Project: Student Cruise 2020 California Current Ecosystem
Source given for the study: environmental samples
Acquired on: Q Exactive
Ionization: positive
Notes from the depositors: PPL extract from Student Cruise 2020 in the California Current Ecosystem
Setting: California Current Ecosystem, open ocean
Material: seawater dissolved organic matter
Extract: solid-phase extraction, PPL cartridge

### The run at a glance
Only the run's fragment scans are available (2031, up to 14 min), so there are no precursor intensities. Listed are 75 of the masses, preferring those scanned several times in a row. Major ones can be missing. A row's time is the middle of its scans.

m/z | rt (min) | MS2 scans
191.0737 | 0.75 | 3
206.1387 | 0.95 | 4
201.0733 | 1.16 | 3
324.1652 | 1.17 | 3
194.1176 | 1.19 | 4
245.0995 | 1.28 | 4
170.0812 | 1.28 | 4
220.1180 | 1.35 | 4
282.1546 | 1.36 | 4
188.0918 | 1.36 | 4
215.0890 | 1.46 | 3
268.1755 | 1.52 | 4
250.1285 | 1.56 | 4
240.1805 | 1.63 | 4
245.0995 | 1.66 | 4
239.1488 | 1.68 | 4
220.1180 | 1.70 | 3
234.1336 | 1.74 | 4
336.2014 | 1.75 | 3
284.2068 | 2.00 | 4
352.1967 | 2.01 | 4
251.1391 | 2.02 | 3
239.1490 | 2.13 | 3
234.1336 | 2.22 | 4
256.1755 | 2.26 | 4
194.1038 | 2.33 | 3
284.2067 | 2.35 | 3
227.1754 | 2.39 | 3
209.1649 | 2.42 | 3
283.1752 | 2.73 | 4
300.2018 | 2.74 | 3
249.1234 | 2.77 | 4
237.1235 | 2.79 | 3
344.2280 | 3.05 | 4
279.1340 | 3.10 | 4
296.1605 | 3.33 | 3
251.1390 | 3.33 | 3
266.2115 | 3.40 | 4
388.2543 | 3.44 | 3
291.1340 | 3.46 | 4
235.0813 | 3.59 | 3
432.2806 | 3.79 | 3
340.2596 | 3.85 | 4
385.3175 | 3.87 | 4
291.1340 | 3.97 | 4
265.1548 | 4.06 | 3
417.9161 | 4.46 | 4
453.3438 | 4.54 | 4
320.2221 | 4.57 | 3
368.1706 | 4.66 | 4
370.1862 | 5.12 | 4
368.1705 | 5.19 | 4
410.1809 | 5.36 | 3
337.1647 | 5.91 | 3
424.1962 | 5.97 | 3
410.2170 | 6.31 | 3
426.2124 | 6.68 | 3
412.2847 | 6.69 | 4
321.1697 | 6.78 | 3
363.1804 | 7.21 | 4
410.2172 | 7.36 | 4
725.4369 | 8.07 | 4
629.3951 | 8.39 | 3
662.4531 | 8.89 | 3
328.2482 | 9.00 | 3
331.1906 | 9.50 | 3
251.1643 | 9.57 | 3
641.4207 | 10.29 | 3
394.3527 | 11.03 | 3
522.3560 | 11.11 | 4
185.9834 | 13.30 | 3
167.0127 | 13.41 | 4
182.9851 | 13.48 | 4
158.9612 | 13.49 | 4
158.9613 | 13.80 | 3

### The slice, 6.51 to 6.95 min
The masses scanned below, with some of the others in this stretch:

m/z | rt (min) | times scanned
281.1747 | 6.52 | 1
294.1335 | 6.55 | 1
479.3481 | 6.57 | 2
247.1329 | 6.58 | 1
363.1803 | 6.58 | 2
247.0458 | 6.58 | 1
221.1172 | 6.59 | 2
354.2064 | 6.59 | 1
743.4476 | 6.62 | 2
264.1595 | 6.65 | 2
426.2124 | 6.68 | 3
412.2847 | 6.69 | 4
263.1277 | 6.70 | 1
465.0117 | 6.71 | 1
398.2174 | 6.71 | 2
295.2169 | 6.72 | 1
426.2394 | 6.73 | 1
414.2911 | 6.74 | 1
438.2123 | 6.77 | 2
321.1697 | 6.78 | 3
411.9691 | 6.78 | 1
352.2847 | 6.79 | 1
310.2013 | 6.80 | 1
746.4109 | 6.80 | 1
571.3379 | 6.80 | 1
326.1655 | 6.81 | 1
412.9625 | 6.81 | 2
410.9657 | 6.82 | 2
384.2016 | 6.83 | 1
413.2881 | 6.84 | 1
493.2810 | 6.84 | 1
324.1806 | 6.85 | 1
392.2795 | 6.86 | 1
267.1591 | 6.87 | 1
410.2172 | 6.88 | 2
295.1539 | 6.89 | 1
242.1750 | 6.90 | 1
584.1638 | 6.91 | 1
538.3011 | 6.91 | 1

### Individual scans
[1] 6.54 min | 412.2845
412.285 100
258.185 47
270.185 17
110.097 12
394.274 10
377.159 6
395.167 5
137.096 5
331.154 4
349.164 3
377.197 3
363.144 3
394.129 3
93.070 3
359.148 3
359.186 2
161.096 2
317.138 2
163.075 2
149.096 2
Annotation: The ion is C26H38NO3+. Confidence 0.97.
Fragment ions: 93.070: C7H9+; 110.097: C7H12N+; 137.096: C9H13O+; 149.096: C10H13O+; 161.096: C11H13O+; 163.075: C10H11O2+; 258.185: C17H24NO+; 394.274: C26H36NO2+; 412.285: C26H38NO3+ (precursor)

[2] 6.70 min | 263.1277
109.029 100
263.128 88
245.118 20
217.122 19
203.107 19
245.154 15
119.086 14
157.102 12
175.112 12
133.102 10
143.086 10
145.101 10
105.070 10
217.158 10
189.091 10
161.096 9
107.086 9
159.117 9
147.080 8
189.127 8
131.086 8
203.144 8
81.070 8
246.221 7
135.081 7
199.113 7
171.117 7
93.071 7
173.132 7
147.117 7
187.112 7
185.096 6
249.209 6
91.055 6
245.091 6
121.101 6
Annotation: The ion is C15H19O4+. Confidence 1.00.
Fragment ions: 81.070: C6H9+; 91.055: C7H7+; 93.071: C7H9+; 105.070: C8H9+; 107.086: C8H11+; 109.029: C6H5O2+; 119.086: C9H11+; 121.101: C9H13+; 131.086: C10H11+; 135.081: C9H11O+; 143.086: C11H11+; 145.101: C11H13+; 147.080: C10H11O+; 147.117: C11H15+; 157.102: C12H13+; 159.117: C12H15+; 161.096: C11H13O+; 171.117: C13H15+; 173.132: C13H17+; 175.112: C12H15O+; 185.096: C13H13O+; 187.112: C13H15O+; 189.091: C12H13O2+; 189.127: C13H17O+; 199.113: C14H15O+; 203.107: C13H15O2+; 217.122: C14H17O2+; 245.118: C15H17O3+; 263.128: C15H19O4+ (precursor)

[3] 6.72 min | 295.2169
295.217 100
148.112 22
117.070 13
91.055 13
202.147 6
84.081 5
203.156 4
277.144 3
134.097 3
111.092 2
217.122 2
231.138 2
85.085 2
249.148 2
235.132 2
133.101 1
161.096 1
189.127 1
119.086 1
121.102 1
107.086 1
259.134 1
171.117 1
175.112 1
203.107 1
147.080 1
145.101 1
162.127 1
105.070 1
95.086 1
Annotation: The ion is C20H27N2+. Confidence 0.99.
Fragment ions: 84.081: C5H10N+; 91.055: C7H7+; 95.086: C7H11+; 105.070: C8H9+; 107.086: C8H11+; 111.092: C6H11N2+; 117.070: C9H9+; 119.086: C9H11+; 121.102: C9H13+; 134.097: C9H12N+; 145.101: C11H13+; 148.112: C10H14N+; 162.127: C11H16N+; 171.117: C13H15+; 202.147: C13H18N2+•; 203.156: C13H19N2+; 295.217: C20H27N2+ (precursor)

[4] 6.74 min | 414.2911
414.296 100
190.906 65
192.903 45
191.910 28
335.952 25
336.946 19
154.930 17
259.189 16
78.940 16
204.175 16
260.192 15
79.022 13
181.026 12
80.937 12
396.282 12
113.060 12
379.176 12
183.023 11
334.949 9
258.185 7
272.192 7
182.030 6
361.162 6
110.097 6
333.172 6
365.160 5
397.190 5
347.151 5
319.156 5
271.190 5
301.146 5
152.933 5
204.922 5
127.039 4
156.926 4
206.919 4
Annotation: Tentative composition C26H38NO3+. The selected precursor is its M+2 isotope peak.

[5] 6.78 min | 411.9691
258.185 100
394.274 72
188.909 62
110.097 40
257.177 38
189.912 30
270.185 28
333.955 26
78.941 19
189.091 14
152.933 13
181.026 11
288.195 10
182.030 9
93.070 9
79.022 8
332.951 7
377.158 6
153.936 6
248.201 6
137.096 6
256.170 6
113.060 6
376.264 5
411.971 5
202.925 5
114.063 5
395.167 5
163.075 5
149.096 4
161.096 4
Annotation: Small ions: 137.096 C9H13O+, 113.060 C6H9O2+, 110.097 C7H12N+, 93.070 C7H9+.

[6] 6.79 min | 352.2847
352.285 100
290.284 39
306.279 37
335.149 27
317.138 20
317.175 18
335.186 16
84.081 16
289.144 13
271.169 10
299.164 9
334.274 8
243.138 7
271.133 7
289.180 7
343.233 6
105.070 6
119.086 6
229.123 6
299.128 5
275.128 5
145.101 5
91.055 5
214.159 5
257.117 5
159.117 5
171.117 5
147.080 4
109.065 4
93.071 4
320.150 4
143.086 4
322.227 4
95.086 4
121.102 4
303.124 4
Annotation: The ion is C21H38NO3+.

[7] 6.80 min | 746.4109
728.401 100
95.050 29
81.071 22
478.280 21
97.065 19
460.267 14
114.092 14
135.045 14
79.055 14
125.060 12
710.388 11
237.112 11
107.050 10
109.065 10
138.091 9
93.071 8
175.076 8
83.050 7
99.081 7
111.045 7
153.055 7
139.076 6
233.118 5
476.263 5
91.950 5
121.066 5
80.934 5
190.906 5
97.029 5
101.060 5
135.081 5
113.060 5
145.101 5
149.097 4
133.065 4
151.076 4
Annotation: C40H60NO12+; most likely C40H59NO12 as [M+H]+. No structure assigned. Confidence 0.76.
Fragment ions: 79.055: C6H7+; 81.071: C6H9+; 83.050: C5H7O+; 93.071: C7H9+; 95.050: C6H7O+; 97.029: C5H5O2+; 97.065: C6H9O+; 99.081: C6H11O+; 101.060: C5H9O2+; 107.050: C7H7O+; 109.065: C7H9O+; 111.045: C6H7O2+; 113.060: C6H9O2+; 114.092: C6H12NO+; 121.066: C8H9O+; 125.060: C7H9O2+; 133.065: C9H9O+; 135.045: C8H7O2+; 135.081: C9H11O+; 138.091: C8H12NO+; 139.076: C8H11O2+; 145.101: C11H13+; 149.097: C10H13O+; 151.076: C9H11O2+; 153.055: C8H9O3+; 175.076: C11H11O2+; 233.118: C14H17O3+; 237.112: C13H17O4+; 460.267: C23H40O9+•; 478.280: C26H40NO7+; 728.401: C40H58NO11+

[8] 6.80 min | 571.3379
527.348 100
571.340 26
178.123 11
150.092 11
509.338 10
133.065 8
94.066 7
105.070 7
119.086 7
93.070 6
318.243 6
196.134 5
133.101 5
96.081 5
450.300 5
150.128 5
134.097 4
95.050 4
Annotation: C32H47N2O7+; most likely C32H46N2O7 as [M+H]+. No structure assigned. Confidence 0.89.
Fragment ions: 93.070: C7H9+; 94.066: C6H8N+; 95.050: C6H7O+; 96.081: C6H10N+; 105.070: C8H9+; 119.086: C9H11+; 133.065: C9H9O+; 134.097: C9H12N+; 150.092: C9H12NO+; 150.128: C10H16N+; 178.123: C11H16NO+; 196.134: C11H18NO2+; 318.243: C20H32NO2+; 450.300: C29H40NO3+; 509.338: C31H45N2O4+; 527.348: C31H47N2O5+; 571.340: C32H47N2O7+ (precursor)

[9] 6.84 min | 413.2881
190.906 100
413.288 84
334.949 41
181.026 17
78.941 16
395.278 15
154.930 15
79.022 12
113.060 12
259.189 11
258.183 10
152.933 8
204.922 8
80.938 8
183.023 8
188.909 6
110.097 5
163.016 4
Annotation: Tentative composition C26H38NO3+. The selected precursor is its M+1 isotope peak.

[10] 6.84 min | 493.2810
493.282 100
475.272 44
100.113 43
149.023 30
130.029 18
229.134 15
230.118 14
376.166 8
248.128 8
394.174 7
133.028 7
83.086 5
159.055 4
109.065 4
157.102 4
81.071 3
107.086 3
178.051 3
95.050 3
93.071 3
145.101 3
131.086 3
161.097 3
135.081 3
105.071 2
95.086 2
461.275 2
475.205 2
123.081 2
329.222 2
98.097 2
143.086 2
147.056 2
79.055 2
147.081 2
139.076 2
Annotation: The ion is C28H37N4O4+. Confidence 0.96.
Fragment ions: 79.055: C6H7+; 81.071: C6H9+; 83.086: C6H11+; 93.071: C7H9+; 95.050: C6H7O+; 95.086: C7H11+; 98.097: C6H12N+; 100.113: C6H14N+; 105.071: C8H9+; 107.086: C8H11+; 109.065: C7H9O+; 123.081: C8H11O+; 131.086: C10H11+; 133.028: C8H5O2+; 135.081: C9H11O+; 139.076: C8H11O2+; 143.086: C11H11+; 145.101: C11H13+; 147.056: C8H7N2O+; 147.081: C10H11O+; 149.023: C8H5O3+; 157.102: C12H13+; 159.055: C9H7N2O+; 161.097: C11H13O+; 178.051: C9H8NO3+; 229.134: C14H17N2O+; 230.118: C14H16NO2+; 248.128: C12H16N4O2+•; 376.166: C22H22N3O3+; 475.272: C28H35N4O3+; 493.282: C28H37N4O4+ (precursor)

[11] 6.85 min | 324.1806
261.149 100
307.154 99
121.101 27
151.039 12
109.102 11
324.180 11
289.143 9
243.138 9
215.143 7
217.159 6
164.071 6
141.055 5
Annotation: C17H26NO5+; most likely C17H22O5 as [M+NH4]+. No structure assigned. Confidence 0.99.
Fragment ions: 109.102: C8H13+; 121.101: C9H13+; 141.055: C7H9O3+; 151.039: C8H7O3+; 164.071: C9H10NO2+; 215.143: C15H19O+; 217.159: C15H21O+; 243.138: C16H19O2+; 261.149: C16H21O3+; 307.154: C17H23O5+; 324.180: C17H26NO5+ (precursor)

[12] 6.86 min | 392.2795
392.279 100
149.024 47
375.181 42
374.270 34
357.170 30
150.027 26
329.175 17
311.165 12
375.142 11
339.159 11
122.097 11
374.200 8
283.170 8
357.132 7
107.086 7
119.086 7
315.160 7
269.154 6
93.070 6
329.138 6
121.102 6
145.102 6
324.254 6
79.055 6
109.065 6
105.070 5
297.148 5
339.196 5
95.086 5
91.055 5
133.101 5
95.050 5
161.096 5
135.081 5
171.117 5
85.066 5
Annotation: The ion is C23H38NO4+.

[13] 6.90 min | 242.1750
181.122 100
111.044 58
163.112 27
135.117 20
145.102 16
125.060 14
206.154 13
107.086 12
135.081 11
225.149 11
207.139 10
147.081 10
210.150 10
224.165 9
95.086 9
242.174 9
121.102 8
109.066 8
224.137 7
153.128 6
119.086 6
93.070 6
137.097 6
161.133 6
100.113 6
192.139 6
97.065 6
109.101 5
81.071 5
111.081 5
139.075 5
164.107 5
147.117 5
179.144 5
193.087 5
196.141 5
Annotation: The ion is C13H24NO3+. Confidence 1.00.
Fragment ions: 81.071: C6H9+; 93.070: C7H9+; 95.086: C7H11+; 97.065: C6H9O+; 100.113: C6H14N+; 107.086: C8H11+; 109.066: C7H9O+; 109.101: C8H13+; 111.044: C6H7O2+; 111.081: C7H11O+; 119.086: C9H11+; 121.102: C9H13+; 125.060: C7H9O2+; 135.117: C10H15+; 137.097: C9H13O+; 139.075: C8H11O2+; 145.102: C11H13+; 147.081: C10H11O+; 147.117: C11H15+; 153.128: C10H17O+; 161.133: C12H17+; 163.112: C11H15O+; 164.107: C10H14NO+; 179.144: C12H19O+; 181.122: C11H17O2+; 192.139: C12H18NO+; 206.154: C13H20NO+; 207.139: C13H19O2+; 210.150: C12H20NO2+; 224.165: C13H22NO2+; 225.149: C13H21O3+; 242.174: C13H24NO3+ (precursor)

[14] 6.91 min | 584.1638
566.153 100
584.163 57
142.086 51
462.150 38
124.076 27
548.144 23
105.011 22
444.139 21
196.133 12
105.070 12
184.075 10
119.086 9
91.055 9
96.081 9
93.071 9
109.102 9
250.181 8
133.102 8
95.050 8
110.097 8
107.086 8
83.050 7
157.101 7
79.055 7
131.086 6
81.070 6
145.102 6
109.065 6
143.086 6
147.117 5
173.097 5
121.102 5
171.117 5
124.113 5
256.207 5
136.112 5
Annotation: Formula only (level 4): C24H25ClF3N7O5, [M+H]+.
Fragment ions: 81.070: C6H9+; 83.050: C5H7O+; 95.050: C6H7O+; 96.081: C6H10N+; 109.065: C7H9O+; 109.102: C8H13+; 110.097: C7H12N+; 119.086: C9H11+; 121.102: C9H13+; 124.076: C7H10NO+; 124.113: C8H14N+; 131.086: C10H11+; 136.112: C9H14N+; 142.086: C7H12NO2+; 145.102: C11H13+; 147.117: C11H15+; 548.144: C24H22ClF3N7O3+; 566.153: C24H24ClF3N7O4+; 584.163: C24H26ClF3N7O5+ (precursor)

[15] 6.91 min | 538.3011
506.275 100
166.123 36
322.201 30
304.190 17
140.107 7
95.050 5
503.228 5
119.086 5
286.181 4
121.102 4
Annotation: C28H44NO9+; most likely C28H43NO9 as [M+H]+. No structure assigned. Confidence 0.86.
Fragment ions: 95.050: C6H7O+; 119.086: C9H11+; 121.102: C9H13+; 140.107: C8H14NO+; 166.123: C10H16NO+; 286.181: C18H24NO2+; 322.201: C18H28NO4+; 506.275: C27H40NO8+

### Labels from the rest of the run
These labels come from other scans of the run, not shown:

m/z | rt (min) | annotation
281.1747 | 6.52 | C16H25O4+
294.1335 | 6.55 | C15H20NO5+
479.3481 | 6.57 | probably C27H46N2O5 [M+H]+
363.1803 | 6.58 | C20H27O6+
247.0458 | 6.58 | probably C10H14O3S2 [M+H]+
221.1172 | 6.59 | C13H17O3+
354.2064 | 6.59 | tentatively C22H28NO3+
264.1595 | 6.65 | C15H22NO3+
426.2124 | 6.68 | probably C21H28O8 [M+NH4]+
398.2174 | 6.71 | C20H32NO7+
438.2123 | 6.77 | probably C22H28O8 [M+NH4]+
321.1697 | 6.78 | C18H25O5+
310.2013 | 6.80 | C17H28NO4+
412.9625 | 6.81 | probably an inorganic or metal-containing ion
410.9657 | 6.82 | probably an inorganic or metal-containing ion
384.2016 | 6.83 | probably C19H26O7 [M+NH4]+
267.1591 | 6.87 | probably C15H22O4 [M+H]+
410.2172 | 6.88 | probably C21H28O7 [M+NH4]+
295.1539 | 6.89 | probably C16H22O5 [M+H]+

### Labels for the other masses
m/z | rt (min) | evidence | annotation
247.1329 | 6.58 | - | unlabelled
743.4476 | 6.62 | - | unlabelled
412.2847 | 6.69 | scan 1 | C26H38NO3+
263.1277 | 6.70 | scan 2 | C15H19O4+
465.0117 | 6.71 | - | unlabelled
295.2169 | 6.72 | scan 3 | C20H27N2+
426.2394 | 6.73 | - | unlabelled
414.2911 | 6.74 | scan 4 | perhaps an isotope peak of C26H38NO3+
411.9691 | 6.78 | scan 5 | unlabelled
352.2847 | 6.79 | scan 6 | probably C21H38NO3+
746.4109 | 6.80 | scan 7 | probably C40H59NO12 [M+H]+
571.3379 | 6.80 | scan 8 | probably C32H46N2O7 [M+H]+
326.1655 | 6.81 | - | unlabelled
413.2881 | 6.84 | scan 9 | perhaps an isotope peak of C26H38NO3+
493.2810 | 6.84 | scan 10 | C28H37N4O4+
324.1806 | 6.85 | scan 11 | probably C17H22O5 [M+NH4]+
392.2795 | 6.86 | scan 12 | probably C23H38NO4+
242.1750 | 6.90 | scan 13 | C13H24NO3+
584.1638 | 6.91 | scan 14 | probably C24H25ClF3N7O5 [M+H]+
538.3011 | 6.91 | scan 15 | probably C28H43NO9 [M+H]+